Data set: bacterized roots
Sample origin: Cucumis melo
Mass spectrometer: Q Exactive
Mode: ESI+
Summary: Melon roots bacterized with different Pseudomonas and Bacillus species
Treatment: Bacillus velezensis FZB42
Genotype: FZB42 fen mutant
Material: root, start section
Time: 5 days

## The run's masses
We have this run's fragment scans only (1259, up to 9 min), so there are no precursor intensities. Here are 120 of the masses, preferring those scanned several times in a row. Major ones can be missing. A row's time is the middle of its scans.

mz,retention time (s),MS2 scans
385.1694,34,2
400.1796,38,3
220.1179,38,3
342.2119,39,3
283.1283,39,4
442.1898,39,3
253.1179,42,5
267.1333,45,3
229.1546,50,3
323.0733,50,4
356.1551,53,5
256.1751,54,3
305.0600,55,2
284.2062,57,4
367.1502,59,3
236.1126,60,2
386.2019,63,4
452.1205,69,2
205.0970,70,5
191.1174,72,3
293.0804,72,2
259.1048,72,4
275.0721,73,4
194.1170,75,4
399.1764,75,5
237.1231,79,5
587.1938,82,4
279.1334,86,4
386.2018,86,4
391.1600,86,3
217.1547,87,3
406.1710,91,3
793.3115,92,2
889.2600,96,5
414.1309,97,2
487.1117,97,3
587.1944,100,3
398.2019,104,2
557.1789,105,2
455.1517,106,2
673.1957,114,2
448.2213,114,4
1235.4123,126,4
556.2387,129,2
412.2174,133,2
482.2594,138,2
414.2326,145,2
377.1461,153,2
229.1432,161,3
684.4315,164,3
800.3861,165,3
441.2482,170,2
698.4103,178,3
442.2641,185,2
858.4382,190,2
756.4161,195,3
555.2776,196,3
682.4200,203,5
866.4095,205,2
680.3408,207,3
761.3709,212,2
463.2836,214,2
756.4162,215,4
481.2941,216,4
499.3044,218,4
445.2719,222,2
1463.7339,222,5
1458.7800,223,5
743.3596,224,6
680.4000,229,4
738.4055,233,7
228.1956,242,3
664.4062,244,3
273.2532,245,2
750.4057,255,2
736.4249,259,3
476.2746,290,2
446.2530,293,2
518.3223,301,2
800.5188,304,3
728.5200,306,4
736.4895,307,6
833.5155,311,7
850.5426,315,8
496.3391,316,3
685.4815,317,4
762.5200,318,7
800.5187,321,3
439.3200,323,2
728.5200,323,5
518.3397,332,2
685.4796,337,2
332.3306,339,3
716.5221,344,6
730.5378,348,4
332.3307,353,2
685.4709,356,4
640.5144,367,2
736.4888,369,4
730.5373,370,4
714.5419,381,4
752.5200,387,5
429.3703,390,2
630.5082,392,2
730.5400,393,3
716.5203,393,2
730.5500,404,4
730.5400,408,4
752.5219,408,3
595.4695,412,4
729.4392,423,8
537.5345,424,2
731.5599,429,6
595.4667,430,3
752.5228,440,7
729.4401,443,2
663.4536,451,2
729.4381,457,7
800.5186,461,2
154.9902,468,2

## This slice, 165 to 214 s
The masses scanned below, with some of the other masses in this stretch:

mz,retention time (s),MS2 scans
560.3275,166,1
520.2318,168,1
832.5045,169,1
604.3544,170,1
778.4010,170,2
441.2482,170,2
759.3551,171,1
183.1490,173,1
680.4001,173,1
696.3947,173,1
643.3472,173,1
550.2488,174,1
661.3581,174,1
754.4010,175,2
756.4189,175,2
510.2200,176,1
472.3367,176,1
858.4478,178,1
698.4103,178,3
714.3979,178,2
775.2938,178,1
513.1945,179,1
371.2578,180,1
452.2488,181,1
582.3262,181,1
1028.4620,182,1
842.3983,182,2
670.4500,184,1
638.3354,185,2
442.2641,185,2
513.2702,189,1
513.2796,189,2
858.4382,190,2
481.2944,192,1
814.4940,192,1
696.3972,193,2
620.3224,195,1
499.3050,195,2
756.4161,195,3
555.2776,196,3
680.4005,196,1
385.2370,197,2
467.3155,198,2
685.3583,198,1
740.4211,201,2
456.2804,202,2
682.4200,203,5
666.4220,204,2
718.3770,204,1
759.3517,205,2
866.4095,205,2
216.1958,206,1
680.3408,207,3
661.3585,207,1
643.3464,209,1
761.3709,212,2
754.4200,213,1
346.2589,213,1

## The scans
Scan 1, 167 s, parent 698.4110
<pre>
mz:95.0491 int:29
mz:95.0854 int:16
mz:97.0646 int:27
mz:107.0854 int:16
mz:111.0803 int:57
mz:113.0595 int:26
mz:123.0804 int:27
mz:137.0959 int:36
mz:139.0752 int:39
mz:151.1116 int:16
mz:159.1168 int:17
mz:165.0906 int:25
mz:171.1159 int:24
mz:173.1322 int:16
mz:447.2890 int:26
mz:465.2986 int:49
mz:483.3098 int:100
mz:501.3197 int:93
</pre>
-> The ion is C36H60NO12+. (p = 0.95). Class: Steroids and steroid derivatives.
Peaks:
- 95.0491 C6H7O+
- 95.0854 C7H11+
- 97.0646 C6H9O+
- 107.0854 C8H11+
- 111.0803 C7H11O+
- 113.0595 C6H9O2+
- 123.0804 C8H11O+
- 137.0959 C9H13O+
- 139.0752 C8H11O2+
- 151.1116 C10H15O+
- 159.1168 C12H15+
- 165.0906 C10H13O2+
- 171.1159 C13H15+
- 173.1322 C13H17+
- 501.3197 C30H45O6+

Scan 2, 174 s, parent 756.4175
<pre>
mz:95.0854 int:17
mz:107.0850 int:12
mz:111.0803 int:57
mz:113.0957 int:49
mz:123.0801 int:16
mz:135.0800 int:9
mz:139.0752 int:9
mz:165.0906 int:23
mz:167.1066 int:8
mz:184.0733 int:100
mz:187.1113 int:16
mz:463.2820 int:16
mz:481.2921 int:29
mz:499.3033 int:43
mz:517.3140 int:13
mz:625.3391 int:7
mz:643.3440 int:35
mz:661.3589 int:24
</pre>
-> Fragments with one fitting formula: 123.0801 C8H11O+, 111.0803 C7H11O+, 107.0850 C8H11+, 95.0854 C7H11+. No confident formula. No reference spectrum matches.

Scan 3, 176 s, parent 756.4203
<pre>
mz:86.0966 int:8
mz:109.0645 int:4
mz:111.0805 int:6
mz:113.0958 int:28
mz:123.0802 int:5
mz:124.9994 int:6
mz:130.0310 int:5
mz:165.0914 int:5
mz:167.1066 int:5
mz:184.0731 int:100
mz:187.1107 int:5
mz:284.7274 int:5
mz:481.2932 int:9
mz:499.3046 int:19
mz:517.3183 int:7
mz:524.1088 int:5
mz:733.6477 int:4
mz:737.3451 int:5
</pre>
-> Fragments with one fitting formula: 123.0802 C8H11O+, 113.0958 C7H13O+, 111.0805 C7H11O+, 86.0966 C5H12N+. No confident formula. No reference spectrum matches.

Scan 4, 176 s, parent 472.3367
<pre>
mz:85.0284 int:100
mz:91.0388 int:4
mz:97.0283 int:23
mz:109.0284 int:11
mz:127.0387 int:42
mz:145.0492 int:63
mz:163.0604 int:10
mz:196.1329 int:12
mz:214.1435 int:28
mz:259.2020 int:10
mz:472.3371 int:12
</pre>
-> The ion is C24H46N3O6+. This scan alone may not settle the call. (p = 0.92).
Peaks:
- 85.0284 C4H5O2+
- 91.0388 C3H7O3+
- 97.0283 C5H5O2+
- 109.0284 C6H5O2+
- 127.0387 C6H7O3+
- 145.0492 C6H9O4+
- 163.0604 C6H11O5+
- 196.1329 C11H18NO2+
- 214.1435 C11H20NO3+
- 259.2020 C13H27N2O3+
- 472.3371 C24H46N3O6+ precursor

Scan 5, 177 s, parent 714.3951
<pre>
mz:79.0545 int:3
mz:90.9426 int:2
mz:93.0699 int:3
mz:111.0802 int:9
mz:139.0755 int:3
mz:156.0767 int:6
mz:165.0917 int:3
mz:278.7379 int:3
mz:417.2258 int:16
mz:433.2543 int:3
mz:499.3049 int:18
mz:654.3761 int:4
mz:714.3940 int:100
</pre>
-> Neutral losses: C2H4O2 to 654.3761. Fragments with one fitting formula: 156.0767 C6H10N3O2+, 139.0755 C8H11O2+, 111.0802 C7H11O+, 93.0699 C7H9+, 79.0545 C6H7+. Candidate ion formulas, none certain: C38H56N3O10+ 0.13. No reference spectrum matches.

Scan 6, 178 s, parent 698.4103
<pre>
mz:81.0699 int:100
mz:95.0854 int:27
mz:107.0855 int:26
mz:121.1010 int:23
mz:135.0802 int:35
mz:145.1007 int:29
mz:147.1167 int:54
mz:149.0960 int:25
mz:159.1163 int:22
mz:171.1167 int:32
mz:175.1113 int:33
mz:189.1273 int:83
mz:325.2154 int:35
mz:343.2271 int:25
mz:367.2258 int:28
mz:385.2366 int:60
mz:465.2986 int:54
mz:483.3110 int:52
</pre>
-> C36H60NO12+; most likely C36H56O12 as [M+NH4]+. No structure assigned. (p = 0.99). Class: Steroids and steroid derivatives.
Ranked candidates for C36H56O12 [M+NH4]+:
- CC(=CC1CC(C)(O)C2C(CC3(C)C4C(O)C=C5C(CC(OC6OC(CO)C(O)C(O)C6O)C(O)C5(C)C)C4(C)C(=O)CC23C)O1)CO: 0.07
- CC(C)(O)C=CC(O)C(C)(O)C1C(O)CC2(C)C3CC=C4C(CC(OC5OC(CO)C(O)C(O)C5O)C(=O)C4(C)C)C3(C)C(=O)CC12C (in silico): 0.06
- not listed: 0.87
Peaks:
- 81.0699 C6H9+
- 95.0854 C7H11+
- 107.0855 C8H11+
- 121.1010 C9H13+
- 135.0802 C9H11O+
- 145.1007 C11H13+
- 147.1167 C11H15+
- 149.0960 C10H13O+
- 159.1163 C12H15+
- 171.1167 C13H15+
- 175.1113 C12H15O+
- 189.1273 C13H17O+
- 325.2154 C22H29O2+
- 343.2271 C22H31O3+
- 367.2258 C24H31O3+
- 385.2366 C24H33O4+

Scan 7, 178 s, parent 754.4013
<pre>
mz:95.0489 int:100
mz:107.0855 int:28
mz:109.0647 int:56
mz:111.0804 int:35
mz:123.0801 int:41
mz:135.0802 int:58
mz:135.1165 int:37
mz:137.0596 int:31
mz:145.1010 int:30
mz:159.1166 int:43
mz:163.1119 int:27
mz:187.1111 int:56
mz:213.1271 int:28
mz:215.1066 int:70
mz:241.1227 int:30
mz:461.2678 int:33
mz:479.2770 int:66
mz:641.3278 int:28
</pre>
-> C38H60NO14+; most likely C38H56O14 as [M+NH4]+. No structure assigned. (p = 0.84). Class: Steroids and steroid derivatives.
Peaks:
- 95.0489 C6H7O+
- 107.0855 C8H11+
- 109.0647 C7H9O+
- 111.0804 C7H11O+
- 123.0801 C8H11O+
- 135.0802 C9H11O+
- 135.1165 C10H15+
- 137.0596 C8H9O2+
- 145.1010 C11H13+
- 159.1166 C12H15+
- 163.1119 C11H15O+
- 187.1111 C13H15O+
- 213.1271 C15H17O+
- 215.1066 C14H15O2+
- 241.1227 C16H17O2+

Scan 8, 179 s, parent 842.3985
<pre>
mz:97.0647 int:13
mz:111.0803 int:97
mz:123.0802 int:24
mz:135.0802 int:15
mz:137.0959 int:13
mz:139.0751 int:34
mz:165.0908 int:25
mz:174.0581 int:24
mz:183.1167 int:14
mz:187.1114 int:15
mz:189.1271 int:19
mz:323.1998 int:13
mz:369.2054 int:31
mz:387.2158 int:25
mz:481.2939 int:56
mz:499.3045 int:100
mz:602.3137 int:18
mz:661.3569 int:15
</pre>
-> Ion formula probably C41H64NO15S+. (p = 0.69).
Peaks:
- 97.0647 C6H9O+
- 111.0803 C7H11O+
- 123.0802 C8H11O+
- 135.0802 C9H11O+
- 137.0959 C9H13O+
- 139.0751 C8H11O2+
- 165.0908 C10H13O2+
- 174.0581 C7H12NO2S+
- 183.1167 C14H15+
- 187.1114 C13H15O+
- 189.1271 C13H17O+
- 323.1998 C22H27O2+
- 369.2054 C23H29O4+
- 387.2158 C23H31O5+
- 481.2939 C30H41O5+
- 499.3045 C30H43O6+

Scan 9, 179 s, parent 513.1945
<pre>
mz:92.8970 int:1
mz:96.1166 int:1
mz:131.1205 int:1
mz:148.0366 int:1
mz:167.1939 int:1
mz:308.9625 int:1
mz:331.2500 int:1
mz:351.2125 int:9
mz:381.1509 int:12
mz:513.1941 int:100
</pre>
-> Neutral losses: C5H8O4 to 381.1509. Candidate ion formulas, none certain: C22H34NaO12+ 0.28. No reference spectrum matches.

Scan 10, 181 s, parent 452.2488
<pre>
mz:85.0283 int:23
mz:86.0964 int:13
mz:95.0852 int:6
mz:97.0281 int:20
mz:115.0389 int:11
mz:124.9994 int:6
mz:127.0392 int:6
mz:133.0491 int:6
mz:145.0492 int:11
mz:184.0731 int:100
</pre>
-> Fragments with one fitting formula: 127.0392 C6H7O3+, 115.0389 C5H7O3+, 97.0281 C5H5O2+, 95.0852 C7H11+, 86.0964 C5H12N+, 85.0283 C4H5O2+. No confident formula. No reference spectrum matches.

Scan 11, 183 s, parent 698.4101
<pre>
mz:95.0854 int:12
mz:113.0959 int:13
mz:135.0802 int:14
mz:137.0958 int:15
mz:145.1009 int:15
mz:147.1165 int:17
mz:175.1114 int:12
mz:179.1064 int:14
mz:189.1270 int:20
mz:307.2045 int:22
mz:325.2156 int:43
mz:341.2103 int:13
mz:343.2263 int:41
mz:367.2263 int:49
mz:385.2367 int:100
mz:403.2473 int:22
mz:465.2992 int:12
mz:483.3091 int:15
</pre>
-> C36H60NO12+; most likely C36H56O12 as [M+NH4]+. No structure assigned. (p = 1.00). Class: Steroids and steroid derivatives.
Ranked candidates for C36H56O12 [M+NH4]+:
- CC(C)(O)C=CC(O)C(C)(O)C1C(O)CC2(C)C3CC=C4C(CC(OC5OC(CO)C(O)C(O)C5O)C(=O)C4(C)C)C3(C)C(=O)CC12C (in silico): 0.11
- CC1(C)C(=O)C(OC2OC(CO)C(O)C(O)C2O)CC2C1=CCC1C2(C)C(=O)CC2(C)C(C3(C)OC(C(C)(C)O)CC3O)C(O)CC12C: 0.06
- CC(=CC1CC(C)(O)C2C(CC3(C)C4C(O)C=C5C(CC(OC6OC(CO)C(O)C(O)C6O)C(O)C5(C)C)C4(C)C(=O)CC23C)O1)CO: 0.04
- not listed: 0.79
Peaks:
- 95.0854 C7H11+
- 113.0959 C7H13O+
- 135.0802 C9H11O+
- 137.0958 C9H13O+
- 145.1009 C11H13+
- 147.1165 C11H15+
- 175.1114 C12H15O+
- 179.1064 C11H15O2+
- 189.1270 C13H17O+
- 307.2045 C22H27O+
- 325.2156 C22H29O2+
- 341.2103 C22H29O3+
- 343.2263 C22H31O3+
- 367.2263 C24H31O3+
- 385.2367 C24H33O4+
- 403.2473 C24H35O5+

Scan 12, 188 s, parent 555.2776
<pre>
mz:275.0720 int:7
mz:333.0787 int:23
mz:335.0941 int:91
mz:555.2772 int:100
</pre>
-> C26H44NaO11+; most likely C26H44O11 as [M+Na]+. No structure assigned. (p = 0.87).
Peaks:
- 333.0787 C11H18NaO10+
- 335.0941 C11H20NaO10+
- 555.2772 C26H44NaO11+ precursor

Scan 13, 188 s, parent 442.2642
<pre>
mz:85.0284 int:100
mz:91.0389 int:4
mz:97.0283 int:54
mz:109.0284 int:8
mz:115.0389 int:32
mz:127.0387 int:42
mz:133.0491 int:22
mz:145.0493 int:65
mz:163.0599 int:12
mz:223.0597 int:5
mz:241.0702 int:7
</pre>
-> [M+NH4]+, C19H36O10, CCCCCCCCOC1OC(COC2OCC(O)C(O)C2O)C(O)C(O)C1O, 2-octoxy-6-[[(2S,3R,4S,5R)-3,4,5-trihydroxyoxan-2-yl]oxymethyl]oxane-3,4,5-triol [level 2] No standard was run, so an isomer is possible. (Lipids and lipid-like molecules / Fatty Acyls).
Peaks:
- 85.0284 C4H5O2+
- 91.0389 C3H7O3+
- 97.0283 C5H5O2+
- 109.0284 C6H5O2+
- 115.0389 C5H7O3+
- 127.0387 C6H7O3+
- 133.0491 C5H9O4+
- 145.0493 C6H9O4+
- 163.0599 C6H11O5+
- 223.0597 C11H11O5+
- 241.0702 C11H13O6+

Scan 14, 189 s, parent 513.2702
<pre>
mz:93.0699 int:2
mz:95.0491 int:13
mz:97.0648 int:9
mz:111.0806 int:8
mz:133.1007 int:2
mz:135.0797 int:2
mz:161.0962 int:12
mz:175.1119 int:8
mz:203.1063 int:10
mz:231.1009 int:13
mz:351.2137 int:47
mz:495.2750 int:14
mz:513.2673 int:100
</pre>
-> Fragments with one fitting formula: 111.0806 C7H11O+, 97.0648 C6H9O+, 95.0491 C6H7O+. No confident formula. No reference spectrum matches.

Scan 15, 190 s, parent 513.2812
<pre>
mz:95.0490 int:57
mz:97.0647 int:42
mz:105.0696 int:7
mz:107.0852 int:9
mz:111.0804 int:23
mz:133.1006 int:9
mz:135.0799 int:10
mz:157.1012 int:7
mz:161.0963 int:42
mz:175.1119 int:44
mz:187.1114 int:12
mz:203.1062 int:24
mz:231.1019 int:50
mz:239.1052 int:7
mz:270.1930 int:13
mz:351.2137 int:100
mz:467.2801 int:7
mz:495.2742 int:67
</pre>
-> The ion is C30H41O7+. This scan alone may not settle the call. (p = 0.91).
Peaks:
- 95.0490 C6H7O+
- 97.0647 C6H9O+
- 105.0696 C8H9+
- 107.0852 C8H11+
- 111.0804 C7H11O+
- 133.1006 C10H13+
- 135.0799 C9H11O+
- 157.1012 C12H13+
- 161.0963 C11H13O+
- 175.1119 C12H15O+
- 187.1114 C13H15O+
- 203.1062 C13H15O2+
- 231.1019 C14H15O3+
- 467.2801 C29H39O5+
- 495.2742 C30H39O6+

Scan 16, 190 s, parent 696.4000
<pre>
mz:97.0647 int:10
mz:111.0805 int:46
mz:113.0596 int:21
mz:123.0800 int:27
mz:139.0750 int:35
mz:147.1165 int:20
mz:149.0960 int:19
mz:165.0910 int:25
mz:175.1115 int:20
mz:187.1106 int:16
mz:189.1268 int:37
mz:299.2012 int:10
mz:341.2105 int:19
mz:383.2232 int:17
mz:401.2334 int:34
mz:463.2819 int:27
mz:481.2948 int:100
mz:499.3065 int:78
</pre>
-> Fragments with one fitting formula: 149.0960 C10H13O+, 147.1165 C11H15+, 113.0596 C6H9O2+, 111.0805 C7H11O+, 97.0647 C6H9O+. No confident formula. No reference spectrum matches.

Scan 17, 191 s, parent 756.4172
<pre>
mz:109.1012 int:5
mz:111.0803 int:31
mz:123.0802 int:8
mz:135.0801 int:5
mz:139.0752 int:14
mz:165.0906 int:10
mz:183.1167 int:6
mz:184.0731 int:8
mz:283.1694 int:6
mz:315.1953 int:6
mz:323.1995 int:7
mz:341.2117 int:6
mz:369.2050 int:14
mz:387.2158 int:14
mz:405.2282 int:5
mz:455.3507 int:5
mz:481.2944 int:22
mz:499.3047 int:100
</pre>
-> C38H62NO14+; most likely C38H58O14 as [M+NH4]+. No structure assigned. (p = 0.72). Class: Steroids and steroid derivatives.
Ranked candidates for C38H58O14 [M+NH4]+:
- CC(=O)OC(C)(C)C=CC(=O)C(C)(O)C1C(O)CC2(C)C3C(O)C=C4C(CC(OC5OC(CO)C(O)C(O)C5O)C(O)C4(C)C)C3(C)C(=O)CC12C (in silico): 0.10
- not listed: 0.90
Peaks:
- 109.1012 C8H13+
- 111.0803 C7H11O+
- 123.0802 C8H11O+
- 135.0801 C9H11O+
- 139.0752 C8H11O2+
- 165.0906 C10H13O2+
- 183.1167 C14H15+
- 283.1694 C19H23O2+
- 315.1953 C20H27O3+
- 323.1995 C22H27O2+
- 341.2117 C22H29O3+
- 369.2050 C23H29O4+
- 387.2158 C23H31O5+
- 405.2282 C23H33O6+
- 455.3507 C30H47O3+
- 499.3047 C30H43O6+

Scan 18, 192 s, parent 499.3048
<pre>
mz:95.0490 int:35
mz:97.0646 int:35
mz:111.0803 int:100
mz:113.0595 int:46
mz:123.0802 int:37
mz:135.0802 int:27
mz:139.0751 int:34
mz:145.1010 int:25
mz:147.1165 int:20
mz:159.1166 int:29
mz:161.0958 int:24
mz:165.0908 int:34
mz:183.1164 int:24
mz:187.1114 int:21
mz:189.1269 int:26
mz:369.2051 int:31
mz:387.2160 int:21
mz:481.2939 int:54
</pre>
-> The ion is C30H43O6+. (p = 1.00). Class: Steroids and steroid derivatives.
Peaks:
- 95.0490 C6H7O+
- 97.0646 C6H9O+
- 111.0803 C7H11O+
- 113.0595 C6H9O2+
- 123.0802 C8H11O+
- 135.0802 C9H11O+
- 139.0751 C8H11O2+
- 145.1010 C11H13+
- 147.1165 C11H15+
- 159.1166 C12H15+
- 161.0958 C11H13O+
- 165.0908 C10H13O2+
- 183.1164 C14H15+
- 187.1114 C13H15O+
- 189.1269 C13H17O+
- 369.2051 C23H29O4+
- 387.2160 C23H31O5+
- 481.2939 C30H41O5+

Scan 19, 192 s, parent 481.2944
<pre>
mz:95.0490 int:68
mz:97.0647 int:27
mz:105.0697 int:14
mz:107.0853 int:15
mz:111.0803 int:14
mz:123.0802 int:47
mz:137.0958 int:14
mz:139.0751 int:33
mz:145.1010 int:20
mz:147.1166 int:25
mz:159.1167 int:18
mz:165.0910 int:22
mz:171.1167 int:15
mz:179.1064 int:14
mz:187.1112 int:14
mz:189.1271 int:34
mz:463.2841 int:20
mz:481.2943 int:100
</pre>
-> The ion is C30H41O5+. (p = 1.00). Class: Steroids and steroid derivatives. May be an in-source fragment.
Peaks:
- 95.0490 C6H7O+
- 97.0647 C6H9O+
- 105.0697 C8H9+
- 107.0853 C8H11+
- 111.0803 C7H11O+
- 123.0802 C8H11O+
- 137.0958 C9H13O+
- 139.0751 C8H11O2+
- 145.1010 C11H13+
- 147.1166 C11H15+
- 159.1167 C12H15+
- 165.0910 C10H13O2+
- 171.1167 C13H15+
- 179.1064 C11H15O2+
- 187.1112 C13H15O+
- 189.1271 C13H17O+
- 463.2841 C30H39O4+
- 481.2943 C30H41O5+ precursor

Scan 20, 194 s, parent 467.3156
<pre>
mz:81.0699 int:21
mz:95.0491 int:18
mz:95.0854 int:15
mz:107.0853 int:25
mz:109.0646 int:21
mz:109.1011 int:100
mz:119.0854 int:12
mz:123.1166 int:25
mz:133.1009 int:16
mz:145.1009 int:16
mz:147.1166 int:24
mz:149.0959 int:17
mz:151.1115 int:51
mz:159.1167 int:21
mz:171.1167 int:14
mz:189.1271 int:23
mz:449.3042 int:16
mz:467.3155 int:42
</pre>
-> The ion is C30H43O4+. May be an in-source fragment. (p = 0.97).
Peaks:
- 81.0699 C6H9+
- 95.0491 C6H7O+
- 95.0854 C7H11+
- 107.0853 C8H11+
- 109.0646 C7H9O+
- 109.1011 C8H13+
- 119.0854 C9H11+
- 123.1166 C9H15+
- 133.1009 C10H13+
- 145.1009 C11H13+
- 147.1166 C11H15+
- 149.0959 C10H13O+
- 151.1115 C10H15O+
- 159.1167 C12H15+
- 171.1167 C13H15+
- 189.1271 C13H17O+
- 449.3042 C30H41O3+
- 467.3155 C30H43O4+ precursor

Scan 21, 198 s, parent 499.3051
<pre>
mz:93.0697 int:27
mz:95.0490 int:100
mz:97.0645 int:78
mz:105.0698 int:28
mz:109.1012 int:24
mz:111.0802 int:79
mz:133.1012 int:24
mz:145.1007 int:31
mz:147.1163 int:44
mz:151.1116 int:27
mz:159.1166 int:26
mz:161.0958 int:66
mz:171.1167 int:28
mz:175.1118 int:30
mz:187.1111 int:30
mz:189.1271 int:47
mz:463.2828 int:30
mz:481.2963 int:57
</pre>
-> The ion is C30H43O6+. (p = 1.00). Class: Steroids and steroid derivatives. May be an in-source fragment.
Peaks:
- 93.0697 C7H9+
- 95.0490 C6H7O+
- 97.0645 C6H9O+
- 105.0698 C8H9+
- 109.1012 C8H13+
- 111.0802 C7H11O+
- 133.1012 C10H13+
- 145.1007 C11H13+
- 147.1163 C11H15+
- 151.1116 C10H15O+
- 159.1166 C12H15+
- 161.0958 C11H13O+
- 171.1167 C13H15+
- 175.1118 C12H15O+
- 187.1111 C13H15O+
- 189.1271 C13H17O+
- 463.2828 C30H39O4+
- 481.2963 C30H41O5+

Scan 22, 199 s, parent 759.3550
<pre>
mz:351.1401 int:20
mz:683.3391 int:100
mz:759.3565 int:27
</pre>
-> C38H56NaO14+; most likely C38H56O14 as [M+Na]+. No structure assigned. (p = 0.99). Class: Steroids and steroid derivatives.
Ranked candidates for C38H56O14 [M+Na]+:
- CC(=O)OC(C)(C)C=CC(=O)C(C)(O)C1C(O)CC2(C)C3CC=C4C(CC(OC5OC(CO)C(O)C(O)C5O)C(=O)C4(C)C)C3(CO)C(=O)CC12C: 0.06
- CC(C)(C=CC(=O)C(C)(O)C1C(O)CC2(C)C3CC=C4C(CC(OC5OC(CO)C(O)C(O)C5O)C(=O)C4(C)C)C3(C)C(=O)CC12C)OC(=O)CO (in silico): 0.04
- not listed: 0.90
Peaks:
- 351.1401 C16H24NaO7+
- 759.3565 C38H56NaO14+ precursor

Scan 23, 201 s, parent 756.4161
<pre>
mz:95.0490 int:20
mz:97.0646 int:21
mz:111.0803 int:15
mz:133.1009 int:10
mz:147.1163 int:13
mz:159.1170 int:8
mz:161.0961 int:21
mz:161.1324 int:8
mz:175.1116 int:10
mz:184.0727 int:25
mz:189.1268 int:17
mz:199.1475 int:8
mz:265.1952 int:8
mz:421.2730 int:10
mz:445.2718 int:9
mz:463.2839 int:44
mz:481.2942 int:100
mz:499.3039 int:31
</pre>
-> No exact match. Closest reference: Cucurbitacin B 2-O-beta-D-glucoside, CC(=O)OC(C)(C)C=CC(=O)C(C)(O)C1C(O)CC2(C)C3CC=C4C(CC(OC5OC(CO)C(O)C(O)C5O)C(=O)C4(C)C)C3(C)C(=O)CC12C ([M+NH4]+ 738.4059), shifted by +18.0106 (+H2O). That gives C38H62NO14+. Treat the relationship as a lead only.
Peaks:
- 95.0490 C6H7O+
- 97.0646 C6H9O+
- 111.0803 C7H11O+
- 133.1009 C10H13+
- 147.1163 C11H15+
- 159.1170 C12H15+
- 161.0961 C11H13O+
- 161.1324 C12H17+
- 175.1116 C12H15O+
- 189.1268 C13H17O+
- 199.1475 C15H19+
- 499.3039 C30H43O6+

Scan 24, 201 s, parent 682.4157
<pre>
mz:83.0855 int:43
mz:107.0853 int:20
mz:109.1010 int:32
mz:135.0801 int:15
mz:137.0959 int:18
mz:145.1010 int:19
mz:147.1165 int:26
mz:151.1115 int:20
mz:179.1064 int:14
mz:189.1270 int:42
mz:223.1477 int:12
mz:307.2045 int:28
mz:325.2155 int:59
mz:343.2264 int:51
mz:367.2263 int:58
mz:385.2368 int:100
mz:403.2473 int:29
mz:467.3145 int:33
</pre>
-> C36H60NO11+; most likely C36H56O11 as [M+NH4]+. No structure assigned. (p = 0.99). Class: Steroids and steroid derivatives.
Peaks:
- 83.0855 C6H11+
- 107.0853 C8H11+
- 109.1010 C8H13+
- 135.0801 C9H11O+
- 137.0959 C9H13O+
- 145.1010 C11H13+
- 147.1165 C11H15+
- 151.1115 C10H15O+
- 179.1064 C11H15O2+
- 189.1270 C13H17O+
- 223.1477 C17H19+
- 307.2045 C22H27O+
- 325.2155 C22H29O2+
- 343.2264 C22H31O3+
- 367.2263 C24H31O3+
- 385.2368 C24H33O4+
- 403.2473 C24H35O5+

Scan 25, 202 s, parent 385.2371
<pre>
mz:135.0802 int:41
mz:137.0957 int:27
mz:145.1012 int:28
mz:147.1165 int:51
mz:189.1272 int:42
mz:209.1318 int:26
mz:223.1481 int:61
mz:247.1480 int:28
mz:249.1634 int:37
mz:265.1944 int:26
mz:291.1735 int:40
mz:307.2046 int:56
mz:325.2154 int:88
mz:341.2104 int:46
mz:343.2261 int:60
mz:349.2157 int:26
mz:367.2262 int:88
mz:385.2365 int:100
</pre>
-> The ion is C24H33O4+. (p = 1.00). Class: Steroids and steroid derivatives.
Peaks:
- 135.0802 C9H11O+
- 137.0957 C9H13O+
- 145.1012 C11H13+
- 147.1165 C11H15+
- 189.1272 C13H17O+
- 209.1318 C16H17+
- 223.1481 C17H19+
- 249.1634 C19H21+
- 265.1944 C20H25+
- 291.1735 C21H23O+
- 307.2046 C22H27O+
- 325.2154 C22H29O2+
- 341.2104 C22H29O3+
- 343.2261 C22H31O3+
- 349.2157 C24H29O2+
- 367.2262 C24H31O3+
- 385.2365 C24H33O4+ precursor

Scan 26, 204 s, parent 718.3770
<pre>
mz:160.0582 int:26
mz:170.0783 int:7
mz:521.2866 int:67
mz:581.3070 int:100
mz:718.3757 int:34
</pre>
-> Ion formula probably C36H57NNaO12+. Another ion of the same compound would help confirm this. (p = 0.87).
Peaks:
- 160.0582 C4H11NNaO4+
- 170.0783 C6H13NNaO3+
- 521.2866 C30H42NaO6+
- 581.3070 C32H46NaO8+
- 718.3757 C36H57NNaO12+ precursor

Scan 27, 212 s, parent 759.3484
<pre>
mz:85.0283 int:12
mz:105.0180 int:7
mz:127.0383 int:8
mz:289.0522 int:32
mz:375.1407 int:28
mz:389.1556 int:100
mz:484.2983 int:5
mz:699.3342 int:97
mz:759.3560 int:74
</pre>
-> Fragments with one fitting formula: 105.0180 C3H5O4+, 85.0283 C4H5O2+. No confident formula. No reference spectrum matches.

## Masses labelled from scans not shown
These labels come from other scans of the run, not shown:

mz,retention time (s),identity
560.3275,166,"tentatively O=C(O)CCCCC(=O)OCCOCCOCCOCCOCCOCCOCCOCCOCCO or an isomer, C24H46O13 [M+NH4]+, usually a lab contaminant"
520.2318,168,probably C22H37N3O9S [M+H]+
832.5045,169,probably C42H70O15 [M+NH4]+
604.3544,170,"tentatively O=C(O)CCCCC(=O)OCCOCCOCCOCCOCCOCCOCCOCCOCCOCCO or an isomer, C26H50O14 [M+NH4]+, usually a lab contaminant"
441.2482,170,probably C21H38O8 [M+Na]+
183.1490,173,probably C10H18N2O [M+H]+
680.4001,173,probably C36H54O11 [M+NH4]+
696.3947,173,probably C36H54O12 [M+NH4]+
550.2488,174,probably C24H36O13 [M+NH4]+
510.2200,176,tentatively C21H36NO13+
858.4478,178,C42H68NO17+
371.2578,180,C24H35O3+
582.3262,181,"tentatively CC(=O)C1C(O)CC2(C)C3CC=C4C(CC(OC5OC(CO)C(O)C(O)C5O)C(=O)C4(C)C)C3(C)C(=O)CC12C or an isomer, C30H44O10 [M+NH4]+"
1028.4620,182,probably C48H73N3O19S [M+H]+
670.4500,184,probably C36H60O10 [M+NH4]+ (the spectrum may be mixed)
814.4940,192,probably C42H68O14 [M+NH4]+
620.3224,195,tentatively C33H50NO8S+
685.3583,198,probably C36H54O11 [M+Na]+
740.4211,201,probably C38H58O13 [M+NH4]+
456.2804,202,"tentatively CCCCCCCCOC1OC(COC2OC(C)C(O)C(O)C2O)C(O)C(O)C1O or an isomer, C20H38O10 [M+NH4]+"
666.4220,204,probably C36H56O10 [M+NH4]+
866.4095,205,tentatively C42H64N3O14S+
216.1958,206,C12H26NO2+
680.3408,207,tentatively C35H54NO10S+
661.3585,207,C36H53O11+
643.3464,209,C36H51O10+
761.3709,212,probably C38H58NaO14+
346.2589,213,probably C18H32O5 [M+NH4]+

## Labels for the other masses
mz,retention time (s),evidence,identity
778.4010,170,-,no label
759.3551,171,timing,probably [M+Na]+ of the molecule that gives 754.4010 (C38H56O14)
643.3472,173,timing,probably [M+H-2H2O]+ of the molecule that gives 696.3947 (C36H54O12)
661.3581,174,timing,probably [M+H-H2O]+ of the molecule that gives 696.3947 (C36H54O12)
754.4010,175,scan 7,probably C38H56O14 [M+NH4]+
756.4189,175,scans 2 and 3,no label
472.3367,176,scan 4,probably C24H46N3O6+
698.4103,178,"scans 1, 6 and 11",probably C36H56O12 [M+NH4]+
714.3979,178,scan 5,no label
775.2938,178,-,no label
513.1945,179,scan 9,no label
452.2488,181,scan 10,no label
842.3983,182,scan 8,tentatively C41H64NO15S+
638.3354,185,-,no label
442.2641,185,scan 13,"putatively 2-octoxy-6-[[(2S,3R,4S,5R)-3,4,5-trihydroxyoxan-2-yl]oxymethyl]oxane-3,4,5-triol or an isomer, C19H36O10 [M+NH4]+"
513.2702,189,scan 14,no label
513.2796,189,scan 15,probably C30H41O7+
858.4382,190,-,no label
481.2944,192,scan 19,C30H41O5+
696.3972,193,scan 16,no label
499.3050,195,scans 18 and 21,C30H43O6+
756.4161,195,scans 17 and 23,probably C38H58O14 [M+NH4]+
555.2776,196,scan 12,probably C26H44O11 [M+Na]+
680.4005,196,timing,probably [M+NH4]+ of the molecule that gives 685.3583 (C36H54O11)
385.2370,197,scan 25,C24H33O4+
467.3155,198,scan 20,C30H43O4+
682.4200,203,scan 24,probably C36H56O11 [M+NH4]+
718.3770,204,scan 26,tentatively C36H57NNaO12+
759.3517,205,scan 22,probably C38H56O14 [M+Na]+
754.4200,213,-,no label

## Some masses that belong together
- At 173 s, 3 masses probably come from one molecule, C36H54O12: 696.3947 [M+NH4]+, 661.3581 [M+H-H2O]+ and 643.3472 [M+H-2H2O]+.
- At 175 s, 2 masses probably come from one molecule, C38H56O14: 754.4010 [M+NH4]+ and 759.3551 [M+Na]+.
- At 198 s, 2 masses probably come from one molecule, C36H54O11: 685.3583 [M+Na]+ and 680.4005 [M+NH4]+.